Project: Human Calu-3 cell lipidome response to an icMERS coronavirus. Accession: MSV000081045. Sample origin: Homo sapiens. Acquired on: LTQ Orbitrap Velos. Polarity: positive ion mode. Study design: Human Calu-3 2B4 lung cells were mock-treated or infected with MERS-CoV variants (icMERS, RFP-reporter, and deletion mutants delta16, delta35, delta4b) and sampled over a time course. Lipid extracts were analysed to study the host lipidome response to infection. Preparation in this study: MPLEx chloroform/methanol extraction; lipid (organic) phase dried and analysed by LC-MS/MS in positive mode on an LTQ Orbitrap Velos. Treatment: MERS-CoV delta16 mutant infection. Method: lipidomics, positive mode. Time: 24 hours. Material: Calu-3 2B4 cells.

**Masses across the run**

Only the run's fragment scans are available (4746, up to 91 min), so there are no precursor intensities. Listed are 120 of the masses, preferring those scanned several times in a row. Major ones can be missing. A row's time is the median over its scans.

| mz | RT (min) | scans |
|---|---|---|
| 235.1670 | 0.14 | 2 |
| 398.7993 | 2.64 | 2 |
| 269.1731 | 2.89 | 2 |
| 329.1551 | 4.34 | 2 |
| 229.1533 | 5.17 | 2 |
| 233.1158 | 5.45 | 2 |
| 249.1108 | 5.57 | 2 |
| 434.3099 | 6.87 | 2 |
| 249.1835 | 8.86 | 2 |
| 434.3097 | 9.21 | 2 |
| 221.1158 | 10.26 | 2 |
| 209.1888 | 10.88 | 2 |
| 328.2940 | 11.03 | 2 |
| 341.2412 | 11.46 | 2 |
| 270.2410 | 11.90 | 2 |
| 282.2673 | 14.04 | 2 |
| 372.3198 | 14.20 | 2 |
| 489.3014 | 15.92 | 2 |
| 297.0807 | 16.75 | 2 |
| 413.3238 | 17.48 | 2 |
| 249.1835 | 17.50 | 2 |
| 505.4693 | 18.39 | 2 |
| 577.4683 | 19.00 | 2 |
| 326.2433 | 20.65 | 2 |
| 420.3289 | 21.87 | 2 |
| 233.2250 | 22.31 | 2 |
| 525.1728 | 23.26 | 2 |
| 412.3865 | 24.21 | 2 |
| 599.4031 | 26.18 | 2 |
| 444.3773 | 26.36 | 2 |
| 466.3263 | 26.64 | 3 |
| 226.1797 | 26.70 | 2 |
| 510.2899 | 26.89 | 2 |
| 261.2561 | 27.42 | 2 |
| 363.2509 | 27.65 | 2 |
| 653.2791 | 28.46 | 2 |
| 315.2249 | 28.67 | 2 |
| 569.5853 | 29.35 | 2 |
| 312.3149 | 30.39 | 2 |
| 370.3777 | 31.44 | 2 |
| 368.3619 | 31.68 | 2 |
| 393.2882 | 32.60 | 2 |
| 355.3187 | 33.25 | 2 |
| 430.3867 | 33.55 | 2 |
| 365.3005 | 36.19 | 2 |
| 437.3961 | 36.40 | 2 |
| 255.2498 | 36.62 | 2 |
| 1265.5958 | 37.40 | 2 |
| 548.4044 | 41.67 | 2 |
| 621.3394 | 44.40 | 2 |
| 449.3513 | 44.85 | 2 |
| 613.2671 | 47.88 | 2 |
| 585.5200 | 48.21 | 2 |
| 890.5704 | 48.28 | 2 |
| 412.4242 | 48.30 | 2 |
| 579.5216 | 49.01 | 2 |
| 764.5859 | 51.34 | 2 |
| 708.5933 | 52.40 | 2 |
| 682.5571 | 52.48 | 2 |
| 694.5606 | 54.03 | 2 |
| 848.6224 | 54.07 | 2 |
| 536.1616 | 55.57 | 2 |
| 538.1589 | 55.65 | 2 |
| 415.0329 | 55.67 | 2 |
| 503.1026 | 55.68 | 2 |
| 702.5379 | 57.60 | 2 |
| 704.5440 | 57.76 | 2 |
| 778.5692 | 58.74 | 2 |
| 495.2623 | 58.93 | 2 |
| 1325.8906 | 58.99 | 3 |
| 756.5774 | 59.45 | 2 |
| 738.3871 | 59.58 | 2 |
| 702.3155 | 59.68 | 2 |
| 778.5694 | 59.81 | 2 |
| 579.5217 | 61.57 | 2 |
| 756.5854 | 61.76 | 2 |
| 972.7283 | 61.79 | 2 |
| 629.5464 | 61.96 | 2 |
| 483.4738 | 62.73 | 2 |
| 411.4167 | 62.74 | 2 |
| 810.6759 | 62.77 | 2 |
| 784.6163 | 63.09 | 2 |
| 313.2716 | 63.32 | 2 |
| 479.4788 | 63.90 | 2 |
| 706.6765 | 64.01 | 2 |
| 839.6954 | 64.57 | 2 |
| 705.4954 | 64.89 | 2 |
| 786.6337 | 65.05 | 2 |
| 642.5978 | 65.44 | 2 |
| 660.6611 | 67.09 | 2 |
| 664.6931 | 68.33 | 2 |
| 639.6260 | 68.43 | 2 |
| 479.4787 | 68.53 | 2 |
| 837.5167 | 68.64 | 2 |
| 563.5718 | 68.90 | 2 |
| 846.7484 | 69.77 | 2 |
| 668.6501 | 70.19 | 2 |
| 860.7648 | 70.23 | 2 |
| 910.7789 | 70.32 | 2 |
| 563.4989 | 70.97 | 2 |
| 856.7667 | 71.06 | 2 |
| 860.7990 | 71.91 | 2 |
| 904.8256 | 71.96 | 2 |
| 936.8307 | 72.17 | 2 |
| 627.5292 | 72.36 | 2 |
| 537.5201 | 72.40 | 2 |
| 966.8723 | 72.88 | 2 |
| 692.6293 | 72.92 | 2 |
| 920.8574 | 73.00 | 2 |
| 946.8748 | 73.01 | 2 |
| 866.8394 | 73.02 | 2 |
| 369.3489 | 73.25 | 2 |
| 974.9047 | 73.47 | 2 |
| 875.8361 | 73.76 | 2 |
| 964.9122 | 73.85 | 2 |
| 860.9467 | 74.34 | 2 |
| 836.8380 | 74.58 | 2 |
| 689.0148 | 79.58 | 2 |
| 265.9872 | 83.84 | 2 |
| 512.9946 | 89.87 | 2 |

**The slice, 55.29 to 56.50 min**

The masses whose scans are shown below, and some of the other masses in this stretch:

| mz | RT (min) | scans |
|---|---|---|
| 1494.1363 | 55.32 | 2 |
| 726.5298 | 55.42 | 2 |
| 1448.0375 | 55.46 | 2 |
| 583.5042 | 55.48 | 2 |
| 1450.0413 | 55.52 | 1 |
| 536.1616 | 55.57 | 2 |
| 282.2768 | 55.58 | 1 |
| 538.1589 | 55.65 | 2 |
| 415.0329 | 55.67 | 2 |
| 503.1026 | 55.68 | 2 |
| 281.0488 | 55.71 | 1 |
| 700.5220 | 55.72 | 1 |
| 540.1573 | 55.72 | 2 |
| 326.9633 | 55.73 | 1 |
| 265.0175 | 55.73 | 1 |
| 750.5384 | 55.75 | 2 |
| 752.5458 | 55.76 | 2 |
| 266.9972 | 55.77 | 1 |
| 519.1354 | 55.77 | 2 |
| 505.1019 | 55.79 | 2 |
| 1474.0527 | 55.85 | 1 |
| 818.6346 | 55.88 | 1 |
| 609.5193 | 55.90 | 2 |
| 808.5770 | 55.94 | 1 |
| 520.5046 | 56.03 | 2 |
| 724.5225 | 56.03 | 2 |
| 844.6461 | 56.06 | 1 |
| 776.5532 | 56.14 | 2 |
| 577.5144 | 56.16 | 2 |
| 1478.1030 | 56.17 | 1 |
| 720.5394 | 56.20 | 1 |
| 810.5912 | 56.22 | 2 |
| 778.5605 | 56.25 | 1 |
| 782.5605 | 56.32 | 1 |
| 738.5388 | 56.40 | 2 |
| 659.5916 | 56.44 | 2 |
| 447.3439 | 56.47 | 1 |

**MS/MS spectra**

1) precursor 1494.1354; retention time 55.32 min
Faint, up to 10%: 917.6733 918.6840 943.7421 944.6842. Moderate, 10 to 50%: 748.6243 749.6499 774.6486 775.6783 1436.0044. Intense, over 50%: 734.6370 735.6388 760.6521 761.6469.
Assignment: Tentative composition C80H164N2NaO16P2+. Another ion of the same compound would help confirm this. Some main peaks are unassigned, so the spectrum may be mixed.

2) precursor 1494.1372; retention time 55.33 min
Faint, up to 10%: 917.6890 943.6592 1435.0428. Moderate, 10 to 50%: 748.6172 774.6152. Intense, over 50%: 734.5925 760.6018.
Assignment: Tentative composition C80H164N2NaO16P2+. Another ion of the same compound would help confirm this. Some main peaks are unassigned, so the spectrum may be mixed.

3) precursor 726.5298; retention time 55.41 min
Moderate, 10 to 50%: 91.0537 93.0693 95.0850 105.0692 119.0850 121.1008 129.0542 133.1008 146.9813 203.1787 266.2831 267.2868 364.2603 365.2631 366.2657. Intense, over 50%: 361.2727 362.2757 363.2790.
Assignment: Tentative composition C41H75NO7P+. What was isolated is the M+2 isotope of that ion.

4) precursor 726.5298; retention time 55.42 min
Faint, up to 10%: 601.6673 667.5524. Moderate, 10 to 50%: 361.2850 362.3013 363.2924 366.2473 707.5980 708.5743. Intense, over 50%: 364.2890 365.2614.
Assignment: Tentative composition C41H75NO7P+. What was isolated is the M+2 isotope of that ion.

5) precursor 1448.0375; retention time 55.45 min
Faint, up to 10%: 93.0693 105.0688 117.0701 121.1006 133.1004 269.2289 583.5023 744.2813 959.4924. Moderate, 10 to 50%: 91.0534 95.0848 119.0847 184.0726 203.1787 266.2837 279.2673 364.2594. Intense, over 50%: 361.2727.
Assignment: A weak lead: PE O-36:5, C41H74NO7P, [2M+H]+. Another ion of the same compound would help confirm this.
Annotated peaks: 364.2594 C18H39NO4P+ | 361.2727 C23H37O3+ | 279.2673 C19H35O+ | 266.2837 C18H36N+ | 203.1787 C15H23+ | 184.0726 C5H15NO4P+ | 133.1004 C10H13+ | 121.1006 C9H13+ | 119.0847 C9H11+ | 117.0701 C9H9+ | 105.0688 C8H9+ | 95.0848 C7H11+ | 93.0693 C7H9+ | 91.0534 C7H7+

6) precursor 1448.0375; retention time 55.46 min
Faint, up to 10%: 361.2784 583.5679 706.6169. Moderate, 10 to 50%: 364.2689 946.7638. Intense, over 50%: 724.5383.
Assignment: Tentative composition C82H149N2O14P2+. Another ion of the same compound would help confirm this. Some main peaks are unassigned, so the spectrum may be mixed.

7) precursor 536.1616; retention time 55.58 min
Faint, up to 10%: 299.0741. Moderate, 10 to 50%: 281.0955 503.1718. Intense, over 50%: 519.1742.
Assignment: Reads as siloxane background ion. This scan alone may not settle the call.

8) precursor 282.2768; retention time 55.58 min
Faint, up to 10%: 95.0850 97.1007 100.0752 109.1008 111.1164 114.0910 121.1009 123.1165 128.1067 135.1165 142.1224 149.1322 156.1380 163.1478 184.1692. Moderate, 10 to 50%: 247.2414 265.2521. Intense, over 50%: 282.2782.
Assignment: A weak lead: FA 18:1 amide, C18H35NO, [M+H]+.
Annotated peaks: 282.2782 C18H36NO+ precursor | 265.2521 C18H33O+ loss of NH3 | 247.2414 C18H31+ loss of H2O + NH3 | 184.1692 C11H22NO+ loss of C7H14 | 156.1380 C9H18NO+ | 149.1322 C11H17+ | 142.1224 C8H16NO+ | 135.1165 C10H15+ | 128.1067 C7H14NO+ | 123.1165 C9H15+ | 121.1009 C9H13+ | 114.0910 C6H12NO+ | 111.1164 C8H15+ | 109.1008 C8H13+ | 100.0752 C5H10NO+ | 97.1007 C7H13+ | 95.0850 C7H11+

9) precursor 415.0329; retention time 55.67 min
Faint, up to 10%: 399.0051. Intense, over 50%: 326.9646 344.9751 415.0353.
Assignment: Reads as inorganic or metal-containing ion.

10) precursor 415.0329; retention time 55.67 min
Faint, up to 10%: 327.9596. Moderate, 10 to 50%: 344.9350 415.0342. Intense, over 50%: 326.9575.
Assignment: Reads as inorganic or metal-containing ion.

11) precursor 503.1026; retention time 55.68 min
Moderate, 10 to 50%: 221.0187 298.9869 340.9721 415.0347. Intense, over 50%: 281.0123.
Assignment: Reads as siloxane background ion. This scan alone may not settle the call.

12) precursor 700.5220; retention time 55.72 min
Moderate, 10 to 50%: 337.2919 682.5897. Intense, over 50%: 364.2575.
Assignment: The ion is C39H75NO7P+. This scan alone may not settle the call.

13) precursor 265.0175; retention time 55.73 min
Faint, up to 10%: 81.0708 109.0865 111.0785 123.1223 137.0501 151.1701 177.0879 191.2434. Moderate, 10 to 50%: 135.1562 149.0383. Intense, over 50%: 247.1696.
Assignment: Reads as inorganic or metal-containing ion. This scan alone may not settle the call.

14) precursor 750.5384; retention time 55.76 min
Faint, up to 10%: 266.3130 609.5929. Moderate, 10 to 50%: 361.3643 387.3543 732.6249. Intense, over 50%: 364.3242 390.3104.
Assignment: Tentative composition C43H77NO7P+. Likely class: Glycerophospholipids. This scan alone may not settle the call.
Annotated peaks: 390.3104 C21H45NO3P+

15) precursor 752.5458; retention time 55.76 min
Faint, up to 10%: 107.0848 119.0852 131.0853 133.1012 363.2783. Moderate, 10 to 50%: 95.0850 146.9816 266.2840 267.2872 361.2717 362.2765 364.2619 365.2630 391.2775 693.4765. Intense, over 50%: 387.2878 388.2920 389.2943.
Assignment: Mass differences fit C3H9N to 693.4765. Small ions: 133.1012 C10H13+, 131.0853 C10H11+, 119.0852 C9H11+, 107.0848 C8H11+, 95.0850 C7H11+.

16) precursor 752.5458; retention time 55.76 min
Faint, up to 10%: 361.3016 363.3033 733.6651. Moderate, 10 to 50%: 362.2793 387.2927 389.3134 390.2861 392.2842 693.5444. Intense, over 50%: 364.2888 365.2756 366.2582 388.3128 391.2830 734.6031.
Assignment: Tentative composition C43H77NO7P+. What was isolated is the M+2 isotope of that ion.

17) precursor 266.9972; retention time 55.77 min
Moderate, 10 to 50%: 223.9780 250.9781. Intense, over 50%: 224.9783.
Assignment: Reads as inorganic or metal-containing ion. This scan alone may not settle the call.

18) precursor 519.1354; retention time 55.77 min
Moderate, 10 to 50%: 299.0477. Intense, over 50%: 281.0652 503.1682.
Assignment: Reads as siloxane background ion. This scan alone may not settle the call.

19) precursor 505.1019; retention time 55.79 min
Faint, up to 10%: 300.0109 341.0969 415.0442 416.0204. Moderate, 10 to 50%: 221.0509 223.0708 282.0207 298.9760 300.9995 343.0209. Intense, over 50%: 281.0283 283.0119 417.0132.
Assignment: Reads as siloxane background ion. This scan alone may not settle the call.

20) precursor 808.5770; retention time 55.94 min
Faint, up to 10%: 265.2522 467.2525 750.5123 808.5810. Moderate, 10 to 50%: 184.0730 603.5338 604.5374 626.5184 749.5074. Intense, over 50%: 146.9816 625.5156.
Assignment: The ion is C44H84NNaO8P+. Likely class: Glycerophospholipids.
Annotated peaks: 808.5810 C44H84NNaO8P+ precursor | 749.5074 C41H75NaO8P+ loss of C3H9N | 603.5338 C39H71O4+ | 467.2525 C23H41NaO6P+ | 265.2522 C18H33O+ | 146.9816 C2H5NaO4P+

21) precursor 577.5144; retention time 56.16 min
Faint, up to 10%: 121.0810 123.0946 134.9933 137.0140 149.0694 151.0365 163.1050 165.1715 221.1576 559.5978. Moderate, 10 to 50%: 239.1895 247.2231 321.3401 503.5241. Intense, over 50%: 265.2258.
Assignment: The ion is C37H69O4+. This scan alone may not settle the call.

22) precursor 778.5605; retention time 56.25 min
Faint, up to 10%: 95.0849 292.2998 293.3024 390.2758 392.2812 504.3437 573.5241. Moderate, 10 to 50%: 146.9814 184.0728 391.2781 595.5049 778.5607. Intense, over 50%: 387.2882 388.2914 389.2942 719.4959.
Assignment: Tentative composition C45H79NO7P+. What was isolated is the M+2 isotope of that ion.

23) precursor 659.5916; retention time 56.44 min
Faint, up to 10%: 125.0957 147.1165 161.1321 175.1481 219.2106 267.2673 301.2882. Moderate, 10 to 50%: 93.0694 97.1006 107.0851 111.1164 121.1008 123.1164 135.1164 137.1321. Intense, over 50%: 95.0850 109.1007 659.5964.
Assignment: C43H79O4+; most likely C43H80O5 as [M+H-H2O]+. No structure assigned.
Annotated peaks: 659.5964 C43H79O4+ precursor | 301.2882 C22H37+ | 267.2673 C18H35O+ | 219.2106 C16H27+ | 175.1481 C13H19+ | 161.1321 C12H17+ | 147.1165 C11H15+ | 137.1321 C10H17+ | 135.1164 C10H15+ | 125.0957 C8H13O+ | 123.1164 C9H15+ | 121.1008 C9H13+ | 111.1164 C8H15+ | 109.1007 C8H13+ | 107.0851 C8H11+ | 97.1006 C7H13+ | 95.0850 C7H11+ | 93.0694 C7H9+

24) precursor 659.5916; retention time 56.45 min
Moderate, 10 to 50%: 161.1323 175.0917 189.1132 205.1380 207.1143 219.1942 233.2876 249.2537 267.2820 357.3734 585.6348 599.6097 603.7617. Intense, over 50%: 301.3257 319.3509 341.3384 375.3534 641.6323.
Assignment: Tentative composition C43H79O4+.

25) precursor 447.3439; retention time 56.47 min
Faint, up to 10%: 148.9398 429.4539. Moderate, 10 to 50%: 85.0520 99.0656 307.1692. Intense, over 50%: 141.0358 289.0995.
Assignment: Tentative composition C28H47O4+. This scan alone may not settle the call. Some main peaks are unassigned, so the spectrum may be mixed.

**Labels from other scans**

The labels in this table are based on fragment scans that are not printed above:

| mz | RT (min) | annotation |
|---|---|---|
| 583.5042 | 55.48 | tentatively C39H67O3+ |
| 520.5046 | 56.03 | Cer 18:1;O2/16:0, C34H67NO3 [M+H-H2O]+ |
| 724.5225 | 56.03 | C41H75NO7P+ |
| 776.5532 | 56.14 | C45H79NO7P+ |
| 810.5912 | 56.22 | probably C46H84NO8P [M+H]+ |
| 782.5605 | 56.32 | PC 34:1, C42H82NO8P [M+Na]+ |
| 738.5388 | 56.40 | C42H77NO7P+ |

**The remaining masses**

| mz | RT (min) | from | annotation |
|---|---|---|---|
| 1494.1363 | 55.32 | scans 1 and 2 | tentatively C80H164N2NaO16P2+ (the spectrum may be mixed) |
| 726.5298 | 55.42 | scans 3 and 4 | perhaps an isotope peak of C41H75NO7P+ |
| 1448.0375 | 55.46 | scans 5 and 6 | tentatively PE O-36:5, C41H74NO7P [2M+H]+ |
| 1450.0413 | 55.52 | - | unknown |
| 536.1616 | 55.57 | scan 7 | probably a siloxane background ion |
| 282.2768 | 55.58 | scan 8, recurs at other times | tentatively FA 18:1 amide, C18H35NO [M+H]+, usually a lab contaminant (perhaps background, or a peak's tail) |
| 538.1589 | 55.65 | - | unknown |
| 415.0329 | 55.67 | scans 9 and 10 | probably an inorganic or metal-containing ion |
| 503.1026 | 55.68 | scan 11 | probably a siloxane background ion |
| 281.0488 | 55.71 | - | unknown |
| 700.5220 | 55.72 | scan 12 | probably C39H75NO7P+ |
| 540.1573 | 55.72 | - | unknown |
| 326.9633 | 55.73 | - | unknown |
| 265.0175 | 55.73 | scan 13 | probably an inorganic or metal-containing ion |
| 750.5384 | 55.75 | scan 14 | tentatively C43H77NO7P+ |
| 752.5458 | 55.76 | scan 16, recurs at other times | perhaps an isotope peak of C43H77NO7P+ (perhaps background, or a peak's tail) |
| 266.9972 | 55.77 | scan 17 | probably an inorganic or metal-containing ion |
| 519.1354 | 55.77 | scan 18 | probably a siloxane background ion |
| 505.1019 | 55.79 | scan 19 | probably a siloxane background ion |
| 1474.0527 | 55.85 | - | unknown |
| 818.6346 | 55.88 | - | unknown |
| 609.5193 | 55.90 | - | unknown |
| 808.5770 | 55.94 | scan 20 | C44H84NNaO8P+ |
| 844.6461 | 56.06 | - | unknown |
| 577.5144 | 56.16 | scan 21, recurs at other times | probably C37H69O4+ (perhaps background, or a peak's tail) |
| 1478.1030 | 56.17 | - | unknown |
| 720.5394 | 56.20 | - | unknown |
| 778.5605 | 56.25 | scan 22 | perhaps an isotope peak of C45H79NO7P+ |
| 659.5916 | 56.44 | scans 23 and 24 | probably C43H80O5 [M+H-H2O]+ |
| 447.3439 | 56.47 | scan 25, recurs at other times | tentatively C28H47O4+ (the spectrum may be mixed) (perhaps background, or a peak's tail) |